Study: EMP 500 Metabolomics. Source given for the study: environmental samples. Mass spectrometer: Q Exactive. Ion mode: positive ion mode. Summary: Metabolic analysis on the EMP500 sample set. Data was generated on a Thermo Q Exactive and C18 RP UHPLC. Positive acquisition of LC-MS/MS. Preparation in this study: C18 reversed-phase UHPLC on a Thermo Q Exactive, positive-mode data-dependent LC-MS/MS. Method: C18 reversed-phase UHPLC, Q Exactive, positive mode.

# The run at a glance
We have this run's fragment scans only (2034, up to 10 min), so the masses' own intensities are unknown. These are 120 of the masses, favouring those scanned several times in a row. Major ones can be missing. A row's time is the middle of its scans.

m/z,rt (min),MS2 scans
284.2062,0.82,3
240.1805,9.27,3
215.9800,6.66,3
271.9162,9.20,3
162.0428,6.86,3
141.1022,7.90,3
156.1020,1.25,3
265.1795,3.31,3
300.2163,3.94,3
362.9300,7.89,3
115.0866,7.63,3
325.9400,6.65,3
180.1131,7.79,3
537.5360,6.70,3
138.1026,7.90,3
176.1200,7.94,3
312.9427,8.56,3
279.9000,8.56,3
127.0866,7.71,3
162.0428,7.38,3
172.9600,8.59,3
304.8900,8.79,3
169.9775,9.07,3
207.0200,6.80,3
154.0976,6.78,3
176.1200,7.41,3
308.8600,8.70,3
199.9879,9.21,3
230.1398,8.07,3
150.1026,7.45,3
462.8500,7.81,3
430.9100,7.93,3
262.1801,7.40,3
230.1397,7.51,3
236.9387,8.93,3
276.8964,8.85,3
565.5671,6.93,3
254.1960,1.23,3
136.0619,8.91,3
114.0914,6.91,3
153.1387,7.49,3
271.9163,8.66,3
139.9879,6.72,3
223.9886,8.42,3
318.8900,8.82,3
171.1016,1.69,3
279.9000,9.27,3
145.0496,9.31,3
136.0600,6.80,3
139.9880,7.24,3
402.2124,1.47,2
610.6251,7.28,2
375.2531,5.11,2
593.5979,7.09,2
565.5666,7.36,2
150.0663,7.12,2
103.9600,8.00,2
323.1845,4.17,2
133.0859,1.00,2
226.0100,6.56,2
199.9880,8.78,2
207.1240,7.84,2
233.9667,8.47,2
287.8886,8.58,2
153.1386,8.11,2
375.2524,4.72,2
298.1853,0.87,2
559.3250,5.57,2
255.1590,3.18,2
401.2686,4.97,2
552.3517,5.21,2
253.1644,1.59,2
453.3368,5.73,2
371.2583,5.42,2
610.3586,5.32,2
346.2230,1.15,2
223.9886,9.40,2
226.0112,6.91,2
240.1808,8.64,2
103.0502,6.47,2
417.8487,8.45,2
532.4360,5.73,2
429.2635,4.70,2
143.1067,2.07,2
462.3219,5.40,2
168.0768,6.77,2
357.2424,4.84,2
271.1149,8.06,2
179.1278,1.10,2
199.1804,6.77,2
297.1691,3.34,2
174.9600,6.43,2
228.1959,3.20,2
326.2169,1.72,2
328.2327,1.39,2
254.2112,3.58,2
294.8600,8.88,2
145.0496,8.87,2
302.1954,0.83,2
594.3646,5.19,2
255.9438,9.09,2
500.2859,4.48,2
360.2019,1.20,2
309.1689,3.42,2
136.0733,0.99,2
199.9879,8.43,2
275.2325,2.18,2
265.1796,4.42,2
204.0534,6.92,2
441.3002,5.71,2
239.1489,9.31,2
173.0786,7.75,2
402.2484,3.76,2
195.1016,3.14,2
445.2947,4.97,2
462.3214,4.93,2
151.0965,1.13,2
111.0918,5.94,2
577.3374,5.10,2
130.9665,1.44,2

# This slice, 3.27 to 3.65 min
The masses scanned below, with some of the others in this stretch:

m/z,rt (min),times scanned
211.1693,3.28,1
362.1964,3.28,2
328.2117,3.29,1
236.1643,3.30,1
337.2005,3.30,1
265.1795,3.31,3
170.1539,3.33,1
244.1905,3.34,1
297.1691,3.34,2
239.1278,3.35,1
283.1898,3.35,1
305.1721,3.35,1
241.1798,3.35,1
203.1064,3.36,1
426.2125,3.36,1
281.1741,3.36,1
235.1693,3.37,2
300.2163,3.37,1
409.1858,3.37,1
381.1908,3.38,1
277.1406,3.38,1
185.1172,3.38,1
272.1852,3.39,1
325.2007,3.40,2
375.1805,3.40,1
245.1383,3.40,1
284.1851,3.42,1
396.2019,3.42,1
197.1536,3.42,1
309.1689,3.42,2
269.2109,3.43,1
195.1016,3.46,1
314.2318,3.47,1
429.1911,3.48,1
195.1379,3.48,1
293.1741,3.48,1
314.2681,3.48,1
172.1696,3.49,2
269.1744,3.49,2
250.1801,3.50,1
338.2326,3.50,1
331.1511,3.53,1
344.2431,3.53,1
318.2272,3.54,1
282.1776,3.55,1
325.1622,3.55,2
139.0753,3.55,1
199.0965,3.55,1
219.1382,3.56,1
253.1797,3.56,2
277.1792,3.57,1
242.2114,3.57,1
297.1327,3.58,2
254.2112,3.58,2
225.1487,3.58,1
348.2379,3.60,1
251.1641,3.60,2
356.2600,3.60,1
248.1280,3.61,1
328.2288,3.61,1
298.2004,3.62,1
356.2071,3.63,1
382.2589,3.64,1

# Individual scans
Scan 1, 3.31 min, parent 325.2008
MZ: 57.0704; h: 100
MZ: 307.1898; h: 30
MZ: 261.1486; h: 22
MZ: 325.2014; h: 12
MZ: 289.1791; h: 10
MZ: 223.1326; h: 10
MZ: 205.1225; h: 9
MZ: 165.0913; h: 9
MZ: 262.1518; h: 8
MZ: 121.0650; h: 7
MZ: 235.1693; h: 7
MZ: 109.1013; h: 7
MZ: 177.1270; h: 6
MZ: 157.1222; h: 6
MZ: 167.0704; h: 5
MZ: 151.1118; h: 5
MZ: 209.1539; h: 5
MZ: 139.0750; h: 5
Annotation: Ion formula C18H29O5+; adduct and structure open. Estimated probability 1.00.

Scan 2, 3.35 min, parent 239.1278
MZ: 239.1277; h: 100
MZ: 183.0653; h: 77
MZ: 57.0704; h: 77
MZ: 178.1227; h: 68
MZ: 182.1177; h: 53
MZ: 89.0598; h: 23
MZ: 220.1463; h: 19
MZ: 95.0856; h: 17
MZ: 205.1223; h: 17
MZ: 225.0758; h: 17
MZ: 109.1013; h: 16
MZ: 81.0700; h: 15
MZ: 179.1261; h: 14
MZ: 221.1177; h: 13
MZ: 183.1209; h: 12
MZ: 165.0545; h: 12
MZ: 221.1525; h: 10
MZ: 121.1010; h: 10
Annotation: Tentative composition C13H19O4+. Estimated probability 0.79.

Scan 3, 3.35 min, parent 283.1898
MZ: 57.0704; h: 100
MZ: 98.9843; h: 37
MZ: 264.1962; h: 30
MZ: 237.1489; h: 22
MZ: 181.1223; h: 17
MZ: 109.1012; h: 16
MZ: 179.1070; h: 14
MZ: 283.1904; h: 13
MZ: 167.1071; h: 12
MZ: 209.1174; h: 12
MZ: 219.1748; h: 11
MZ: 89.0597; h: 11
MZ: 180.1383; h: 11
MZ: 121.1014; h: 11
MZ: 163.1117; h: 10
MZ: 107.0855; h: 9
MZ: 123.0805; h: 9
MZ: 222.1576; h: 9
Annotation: Ion C16H27O4+, likely [M+H]+ of C16H26O4; structure open. Estimated probability 0.83.

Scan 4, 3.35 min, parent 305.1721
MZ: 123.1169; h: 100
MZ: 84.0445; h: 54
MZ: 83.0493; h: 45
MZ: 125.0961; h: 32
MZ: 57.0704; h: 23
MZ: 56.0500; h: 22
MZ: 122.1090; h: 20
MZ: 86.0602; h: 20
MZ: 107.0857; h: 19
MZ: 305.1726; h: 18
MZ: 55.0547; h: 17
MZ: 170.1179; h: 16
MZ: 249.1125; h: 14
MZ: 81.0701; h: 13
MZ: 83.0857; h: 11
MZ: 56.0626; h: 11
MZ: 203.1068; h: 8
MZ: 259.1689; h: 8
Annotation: Comes out with scan 3, and together they fit one molecule, C16H26O4, as [M+H]+ there and [M+Na]+ here. That would make the ion C16H26NaO4+.

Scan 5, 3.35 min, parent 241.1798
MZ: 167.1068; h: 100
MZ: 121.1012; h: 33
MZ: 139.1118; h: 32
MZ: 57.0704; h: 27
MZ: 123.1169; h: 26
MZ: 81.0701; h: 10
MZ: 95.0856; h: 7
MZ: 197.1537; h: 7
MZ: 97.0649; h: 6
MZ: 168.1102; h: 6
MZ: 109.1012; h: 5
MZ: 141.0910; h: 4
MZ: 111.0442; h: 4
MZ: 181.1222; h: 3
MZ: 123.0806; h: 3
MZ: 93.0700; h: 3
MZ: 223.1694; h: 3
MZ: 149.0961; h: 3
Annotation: Ion formula C14H25O3+; adduct and structure open. Estimated probability 1.00.

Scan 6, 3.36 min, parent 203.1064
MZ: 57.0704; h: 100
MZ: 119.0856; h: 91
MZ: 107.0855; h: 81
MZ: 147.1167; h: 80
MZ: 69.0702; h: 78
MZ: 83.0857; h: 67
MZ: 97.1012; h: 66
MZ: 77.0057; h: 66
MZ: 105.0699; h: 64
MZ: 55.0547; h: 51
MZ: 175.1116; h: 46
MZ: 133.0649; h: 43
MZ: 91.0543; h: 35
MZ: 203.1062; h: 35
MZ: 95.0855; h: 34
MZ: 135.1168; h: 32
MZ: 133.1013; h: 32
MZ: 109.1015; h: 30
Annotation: Ion formula C13H15O2+; adduct and structure open. Estimated probability 0.96.

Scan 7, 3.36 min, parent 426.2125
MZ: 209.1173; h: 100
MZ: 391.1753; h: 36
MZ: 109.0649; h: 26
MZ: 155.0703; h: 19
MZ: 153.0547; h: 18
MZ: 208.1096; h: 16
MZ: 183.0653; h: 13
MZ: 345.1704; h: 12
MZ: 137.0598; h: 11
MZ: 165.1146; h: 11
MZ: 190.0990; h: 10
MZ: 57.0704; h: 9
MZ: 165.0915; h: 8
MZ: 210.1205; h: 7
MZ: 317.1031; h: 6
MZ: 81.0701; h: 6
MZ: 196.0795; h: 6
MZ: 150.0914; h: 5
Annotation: Tentative composition C21H32NO8+. Estimated probability 0.54.

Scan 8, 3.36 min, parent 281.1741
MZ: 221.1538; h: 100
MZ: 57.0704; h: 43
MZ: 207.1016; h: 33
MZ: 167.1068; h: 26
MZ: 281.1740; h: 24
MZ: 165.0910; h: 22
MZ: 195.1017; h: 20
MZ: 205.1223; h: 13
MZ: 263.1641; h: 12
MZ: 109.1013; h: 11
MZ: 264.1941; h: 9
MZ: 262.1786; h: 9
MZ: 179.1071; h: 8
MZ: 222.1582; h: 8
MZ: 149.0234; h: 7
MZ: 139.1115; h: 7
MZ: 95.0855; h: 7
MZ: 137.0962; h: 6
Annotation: Ion C16H25O4+, likely [M+H]+ of C16H24O4; structure open. Estimated probability 0.79.

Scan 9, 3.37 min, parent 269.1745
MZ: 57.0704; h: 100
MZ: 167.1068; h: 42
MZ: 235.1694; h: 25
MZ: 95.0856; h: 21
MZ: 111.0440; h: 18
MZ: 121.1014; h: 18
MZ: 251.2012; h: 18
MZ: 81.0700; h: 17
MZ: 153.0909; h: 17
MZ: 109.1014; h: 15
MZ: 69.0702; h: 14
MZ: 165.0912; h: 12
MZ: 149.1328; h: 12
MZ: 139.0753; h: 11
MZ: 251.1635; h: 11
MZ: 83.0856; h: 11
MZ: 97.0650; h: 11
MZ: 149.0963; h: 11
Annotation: Ion formula C15H25O4+; adduct and structure open. Estimated probability 1.00.

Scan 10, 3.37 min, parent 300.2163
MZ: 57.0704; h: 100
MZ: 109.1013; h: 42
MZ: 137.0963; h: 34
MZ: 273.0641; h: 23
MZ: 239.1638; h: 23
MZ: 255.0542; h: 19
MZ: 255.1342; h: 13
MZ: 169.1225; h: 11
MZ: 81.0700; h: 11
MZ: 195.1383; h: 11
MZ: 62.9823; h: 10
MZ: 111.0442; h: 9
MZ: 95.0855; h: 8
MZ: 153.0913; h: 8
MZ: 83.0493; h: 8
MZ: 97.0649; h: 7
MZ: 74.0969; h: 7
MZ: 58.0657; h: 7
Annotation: Comes out with scan 3, and the two masses fit one molecule, C16H26O4, as [M+H]+ there and [M+NH4]+ here. That would make the ion C16H30NO4+.

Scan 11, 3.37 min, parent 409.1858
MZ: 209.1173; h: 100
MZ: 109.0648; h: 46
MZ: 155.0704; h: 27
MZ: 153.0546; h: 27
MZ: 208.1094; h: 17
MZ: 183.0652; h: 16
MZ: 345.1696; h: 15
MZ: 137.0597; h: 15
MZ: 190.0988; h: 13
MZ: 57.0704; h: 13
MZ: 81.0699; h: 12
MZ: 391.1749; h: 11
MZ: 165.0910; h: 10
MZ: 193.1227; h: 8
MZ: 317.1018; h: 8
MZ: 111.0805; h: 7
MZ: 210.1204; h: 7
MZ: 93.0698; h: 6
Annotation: Tentative composition C21H29O8+. Estimated probability 0.86.

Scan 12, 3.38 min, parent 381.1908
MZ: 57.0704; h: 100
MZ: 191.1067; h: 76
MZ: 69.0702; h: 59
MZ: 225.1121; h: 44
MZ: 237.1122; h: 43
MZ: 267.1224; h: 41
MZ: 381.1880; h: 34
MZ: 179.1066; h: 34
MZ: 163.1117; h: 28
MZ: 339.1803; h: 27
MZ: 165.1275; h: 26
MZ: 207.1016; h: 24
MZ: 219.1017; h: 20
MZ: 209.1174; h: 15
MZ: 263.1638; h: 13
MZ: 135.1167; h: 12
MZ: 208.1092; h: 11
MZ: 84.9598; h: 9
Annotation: Ion C20H29O7+, likely [M+H]+ of C20H28O7; structure open. Estimated probability 0.77.

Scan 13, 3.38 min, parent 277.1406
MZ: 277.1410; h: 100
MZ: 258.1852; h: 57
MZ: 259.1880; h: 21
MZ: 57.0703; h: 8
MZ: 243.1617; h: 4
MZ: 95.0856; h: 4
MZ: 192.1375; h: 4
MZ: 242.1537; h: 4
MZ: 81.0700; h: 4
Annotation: Tentative composition C14H22NaO4+. A better scan would help confirm this.

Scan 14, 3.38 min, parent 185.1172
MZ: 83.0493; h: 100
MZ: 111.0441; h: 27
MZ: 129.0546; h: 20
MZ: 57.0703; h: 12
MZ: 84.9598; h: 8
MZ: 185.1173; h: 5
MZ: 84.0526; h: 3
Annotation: Ion formula C10H17O3+; adduct and structure open. Estimated probability 1.00.

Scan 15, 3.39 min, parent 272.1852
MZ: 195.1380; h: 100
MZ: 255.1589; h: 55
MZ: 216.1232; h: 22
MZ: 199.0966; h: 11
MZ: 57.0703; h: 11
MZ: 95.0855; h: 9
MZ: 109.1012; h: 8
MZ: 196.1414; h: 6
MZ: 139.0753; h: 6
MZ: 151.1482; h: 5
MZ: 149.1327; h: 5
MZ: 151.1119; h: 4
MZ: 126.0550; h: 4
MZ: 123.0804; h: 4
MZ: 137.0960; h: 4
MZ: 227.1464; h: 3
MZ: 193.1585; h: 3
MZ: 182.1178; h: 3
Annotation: Ion formula C14H26NO4+; adduct and structure open. Estimated probability 1.00.

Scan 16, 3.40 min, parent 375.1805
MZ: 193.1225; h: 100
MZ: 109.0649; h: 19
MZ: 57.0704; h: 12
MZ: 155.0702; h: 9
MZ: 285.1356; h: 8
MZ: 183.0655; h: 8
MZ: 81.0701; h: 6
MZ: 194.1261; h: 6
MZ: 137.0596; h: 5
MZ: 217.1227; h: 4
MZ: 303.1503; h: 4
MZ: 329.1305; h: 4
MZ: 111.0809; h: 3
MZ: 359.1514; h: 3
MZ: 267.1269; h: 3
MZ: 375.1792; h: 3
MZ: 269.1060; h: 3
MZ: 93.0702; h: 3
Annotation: Tentative composition C21H27O6+. Estimated probability 0.59.

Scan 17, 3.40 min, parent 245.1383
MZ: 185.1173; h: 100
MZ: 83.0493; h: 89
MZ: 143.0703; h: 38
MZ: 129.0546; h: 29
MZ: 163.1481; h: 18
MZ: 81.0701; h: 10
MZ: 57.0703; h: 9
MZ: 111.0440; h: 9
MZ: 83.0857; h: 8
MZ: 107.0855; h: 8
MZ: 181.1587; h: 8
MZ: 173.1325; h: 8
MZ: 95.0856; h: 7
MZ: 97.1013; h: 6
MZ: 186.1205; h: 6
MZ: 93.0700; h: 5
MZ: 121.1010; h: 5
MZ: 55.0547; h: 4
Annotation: Ion C12H21O5+, likely [M+H]+ of C12H20O5; structure open. Estimated probability 0.91.

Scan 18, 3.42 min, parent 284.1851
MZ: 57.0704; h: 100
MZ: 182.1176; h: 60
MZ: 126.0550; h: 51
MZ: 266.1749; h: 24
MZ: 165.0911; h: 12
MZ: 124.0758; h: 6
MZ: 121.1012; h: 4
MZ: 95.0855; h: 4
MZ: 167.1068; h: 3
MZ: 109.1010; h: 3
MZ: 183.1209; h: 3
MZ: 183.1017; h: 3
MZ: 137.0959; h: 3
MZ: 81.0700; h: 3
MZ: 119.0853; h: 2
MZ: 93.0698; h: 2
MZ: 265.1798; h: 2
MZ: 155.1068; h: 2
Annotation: Tentative composition C15H26NO4+. Estimated probability 0.84.

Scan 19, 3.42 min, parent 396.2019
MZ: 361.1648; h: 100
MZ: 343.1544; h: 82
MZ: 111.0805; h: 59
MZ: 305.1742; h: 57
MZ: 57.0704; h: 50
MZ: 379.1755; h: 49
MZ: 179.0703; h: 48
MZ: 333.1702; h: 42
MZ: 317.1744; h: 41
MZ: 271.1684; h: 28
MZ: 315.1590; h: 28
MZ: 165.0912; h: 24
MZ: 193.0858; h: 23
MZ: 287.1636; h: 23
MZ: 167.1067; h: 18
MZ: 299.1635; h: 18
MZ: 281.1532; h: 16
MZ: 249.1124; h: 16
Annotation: Ion C20H30NO7+, likely [M+NH4]+ of C20H26O7; structure open. Estimated probability 0.99.
Chance of each structure for C20H26O7 [M+NH4]+: CC1COC2CC34C5CC(C(C)(C)C)C36CC(=O)OC6OC4(C(=O)O5)C12O (0.06) | 15-Hydroxyeremantholide B, CCC(C)C1(O)OC2CC3(C)OC(=CC3=O)C(CO)=CC3OC(=O)C1(C)C32 (0.06) | CC1COC2C1C13OC4OC(=O)CC45C(C(C)(C)C)CC(OC1=O)C35C2O (0.05) | not listed (0.83)

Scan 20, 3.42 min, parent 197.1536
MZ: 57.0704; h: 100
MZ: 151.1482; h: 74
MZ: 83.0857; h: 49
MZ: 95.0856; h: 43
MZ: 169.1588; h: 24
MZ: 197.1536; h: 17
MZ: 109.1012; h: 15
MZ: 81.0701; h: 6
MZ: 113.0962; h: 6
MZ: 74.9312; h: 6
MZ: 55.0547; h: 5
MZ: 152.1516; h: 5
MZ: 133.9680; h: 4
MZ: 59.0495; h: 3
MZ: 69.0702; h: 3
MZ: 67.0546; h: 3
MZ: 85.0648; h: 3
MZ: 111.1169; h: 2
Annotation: Ion formula C12H21O2+; adduct and structure open. Estimated probability 1.00.

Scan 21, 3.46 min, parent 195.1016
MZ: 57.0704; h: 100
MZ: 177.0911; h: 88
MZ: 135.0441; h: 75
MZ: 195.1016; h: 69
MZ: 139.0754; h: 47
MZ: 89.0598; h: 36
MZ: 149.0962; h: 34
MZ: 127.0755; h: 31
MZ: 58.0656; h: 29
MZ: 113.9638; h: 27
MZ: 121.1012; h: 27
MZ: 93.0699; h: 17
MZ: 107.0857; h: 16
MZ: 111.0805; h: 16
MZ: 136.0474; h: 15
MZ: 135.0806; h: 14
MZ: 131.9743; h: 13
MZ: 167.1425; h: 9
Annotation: Ion formula C11H15O3+; adduct and structure open. Estimated probability 1.00.

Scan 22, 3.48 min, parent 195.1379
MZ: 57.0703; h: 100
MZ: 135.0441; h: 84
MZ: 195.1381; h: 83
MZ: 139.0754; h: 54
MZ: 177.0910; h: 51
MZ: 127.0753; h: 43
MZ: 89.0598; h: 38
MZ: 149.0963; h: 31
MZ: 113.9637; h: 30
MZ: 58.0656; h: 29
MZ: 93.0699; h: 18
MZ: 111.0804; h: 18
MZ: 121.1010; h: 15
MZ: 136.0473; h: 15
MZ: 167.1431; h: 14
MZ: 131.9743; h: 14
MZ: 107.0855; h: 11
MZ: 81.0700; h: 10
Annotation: Ion C12H19O2+, likely [M+H]+ of C12H18O2; structure open. Estimated probability 0.94.

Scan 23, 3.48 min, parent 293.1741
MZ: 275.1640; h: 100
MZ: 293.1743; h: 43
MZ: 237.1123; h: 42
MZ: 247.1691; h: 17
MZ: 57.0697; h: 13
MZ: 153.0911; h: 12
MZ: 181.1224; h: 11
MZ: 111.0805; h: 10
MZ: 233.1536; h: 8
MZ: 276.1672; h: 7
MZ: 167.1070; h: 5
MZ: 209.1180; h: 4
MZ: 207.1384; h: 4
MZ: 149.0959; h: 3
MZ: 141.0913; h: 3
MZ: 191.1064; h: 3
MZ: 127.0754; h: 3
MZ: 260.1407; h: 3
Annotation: Ion formula C17H25O4+; adduct and structure open. Estimated probability 0.99.

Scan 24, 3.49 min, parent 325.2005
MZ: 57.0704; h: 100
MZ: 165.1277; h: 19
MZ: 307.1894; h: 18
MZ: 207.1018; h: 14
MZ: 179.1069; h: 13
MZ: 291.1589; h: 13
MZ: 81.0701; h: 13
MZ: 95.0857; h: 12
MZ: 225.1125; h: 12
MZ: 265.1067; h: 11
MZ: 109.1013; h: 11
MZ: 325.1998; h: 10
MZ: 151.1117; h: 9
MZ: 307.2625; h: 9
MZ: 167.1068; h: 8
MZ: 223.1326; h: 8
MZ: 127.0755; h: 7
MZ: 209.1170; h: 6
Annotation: Ion formula C18H29O5+; adduct and structure open. Estimated probability 0.95.

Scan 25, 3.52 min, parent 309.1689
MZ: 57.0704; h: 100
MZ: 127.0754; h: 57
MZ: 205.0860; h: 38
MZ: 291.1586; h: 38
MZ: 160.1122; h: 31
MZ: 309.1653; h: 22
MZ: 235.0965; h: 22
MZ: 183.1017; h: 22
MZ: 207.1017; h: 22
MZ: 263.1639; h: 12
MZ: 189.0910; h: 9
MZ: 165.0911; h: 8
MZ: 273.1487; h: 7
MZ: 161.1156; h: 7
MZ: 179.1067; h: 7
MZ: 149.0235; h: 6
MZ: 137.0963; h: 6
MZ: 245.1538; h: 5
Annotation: Ion formula C17H25O5+; adduct and structure open. Estimated probability 0.91.

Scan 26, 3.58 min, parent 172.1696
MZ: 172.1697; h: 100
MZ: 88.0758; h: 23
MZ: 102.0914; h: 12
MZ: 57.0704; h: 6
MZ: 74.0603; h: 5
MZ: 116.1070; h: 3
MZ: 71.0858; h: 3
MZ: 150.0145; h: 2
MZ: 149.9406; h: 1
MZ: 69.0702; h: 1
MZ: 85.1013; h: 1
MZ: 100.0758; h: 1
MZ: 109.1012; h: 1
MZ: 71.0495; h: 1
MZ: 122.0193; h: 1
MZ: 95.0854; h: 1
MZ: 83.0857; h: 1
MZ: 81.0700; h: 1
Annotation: [M+H]+ of C10H21NO, probably Decanamide, CCCCCCCCCC(N)=O. Estimated probability 0.73.
Chance of each structure for C10H21NO [M+H]+: Decanamide, CCCCCCCCCC(N)=O (0.73) | not listed (0.27)

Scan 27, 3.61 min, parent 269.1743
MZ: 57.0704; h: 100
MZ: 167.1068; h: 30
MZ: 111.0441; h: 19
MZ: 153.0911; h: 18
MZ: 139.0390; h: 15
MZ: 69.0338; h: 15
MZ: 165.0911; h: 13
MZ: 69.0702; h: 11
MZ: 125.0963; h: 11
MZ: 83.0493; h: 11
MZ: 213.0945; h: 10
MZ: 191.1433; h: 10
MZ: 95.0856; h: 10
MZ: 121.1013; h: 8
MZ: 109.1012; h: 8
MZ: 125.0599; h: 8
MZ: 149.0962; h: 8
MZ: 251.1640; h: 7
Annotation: Ion formula C15H25O4+; adduct and structure open. Estimated probability 1.00.

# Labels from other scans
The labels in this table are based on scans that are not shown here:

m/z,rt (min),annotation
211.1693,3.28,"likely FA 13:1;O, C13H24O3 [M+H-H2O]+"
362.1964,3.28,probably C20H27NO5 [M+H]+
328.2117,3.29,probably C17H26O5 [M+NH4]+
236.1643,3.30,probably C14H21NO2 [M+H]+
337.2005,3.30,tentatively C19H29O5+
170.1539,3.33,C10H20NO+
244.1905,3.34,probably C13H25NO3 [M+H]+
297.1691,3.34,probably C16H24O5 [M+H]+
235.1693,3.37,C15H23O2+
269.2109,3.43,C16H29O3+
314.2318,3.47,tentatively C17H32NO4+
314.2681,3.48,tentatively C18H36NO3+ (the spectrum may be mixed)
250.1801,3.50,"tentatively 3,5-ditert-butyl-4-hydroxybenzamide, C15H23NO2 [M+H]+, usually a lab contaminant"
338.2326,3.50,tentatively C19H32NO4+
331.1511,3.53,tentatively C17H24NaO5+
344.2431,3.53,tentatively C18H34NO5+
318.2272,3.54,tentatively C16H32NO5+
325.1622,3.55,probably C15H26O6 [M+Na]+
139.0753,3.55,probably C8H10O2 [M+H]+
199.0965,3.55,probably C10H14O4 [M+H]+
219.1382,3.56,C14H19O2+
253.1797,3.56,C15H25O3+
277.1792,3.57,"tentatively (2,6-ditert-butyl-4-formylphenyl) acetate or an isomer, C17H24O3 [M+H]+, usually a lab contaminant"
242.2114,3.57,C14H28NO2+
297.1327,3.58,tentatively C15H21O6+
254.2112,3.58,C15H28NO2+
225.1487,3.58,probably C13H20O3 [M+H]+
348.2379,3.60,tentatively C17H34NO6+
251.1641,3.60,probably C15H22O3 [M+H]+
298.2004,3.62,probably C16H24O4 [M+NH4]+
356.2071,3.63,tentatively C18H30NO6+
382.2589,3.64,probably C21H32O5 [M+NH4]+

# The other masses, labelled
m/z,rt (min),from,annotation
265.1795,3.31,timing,probably [M+H-H2O]+ of the molecule that gives 283.1898 (C16H26O4)
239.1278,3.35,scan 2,tentatively C13H19O4+
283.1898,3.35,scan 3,probably C16H26O4 [M+H]+
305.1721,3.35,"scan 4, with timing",probably [M+Na]+ of the molecule that gives 283.1898 (C16H26O4)
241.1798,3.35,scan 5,C14H25O3+
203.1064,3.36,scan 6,C13H15O2+
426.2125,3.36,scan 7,tentatively C21H32NO8+
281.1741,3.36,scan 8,probably C16H24O4 [M+H]+
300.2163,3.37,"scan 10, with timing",probably [M+NH4]+ of the molecule that gives 283.1898 (C16H26O4)
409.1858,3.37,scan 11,tentatively C21H29O8+
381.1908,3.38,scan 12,probably C20H28O7 [M+H]+
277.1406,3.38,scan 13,tentatively C14H22NaO4+
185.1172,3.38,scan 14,C10H17O3+
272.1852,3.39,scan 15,C14H26NO4+
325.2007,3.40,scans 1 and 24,C18H29O5+
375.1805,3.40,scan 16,tentatively C21H27O6+
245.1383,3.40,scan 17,probably C12H20O5 [M+H]+
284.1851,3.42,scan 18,tentatively C15H26NO4+
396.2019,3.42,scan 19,probably C20H26O7 [M+NH4]+
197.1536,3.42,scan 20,C12H21O2+
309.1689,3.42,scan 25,C17H25O5+
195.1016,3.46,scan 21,C11H15O3+
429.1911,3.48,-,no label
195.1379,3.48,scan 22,probably C12H18O2 [M+H]+
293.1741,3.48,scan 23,C17H25O4+
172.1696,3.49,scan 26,"likely Decanamide, C10H21NO [M+H]+"
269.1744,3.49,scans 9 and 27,C15H25O4+
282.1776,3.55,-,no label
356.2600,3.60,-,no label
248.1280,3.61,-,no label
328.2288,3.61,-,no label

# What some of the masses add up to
- At 3.35 min, 4 masses probably come from one molecule, C16H26O4: 283.1898 [M+H]+, 305.1721 [M+Na]+, 300.2163 [M+NH4]+ and 265.1795 [M+H-H2O]+.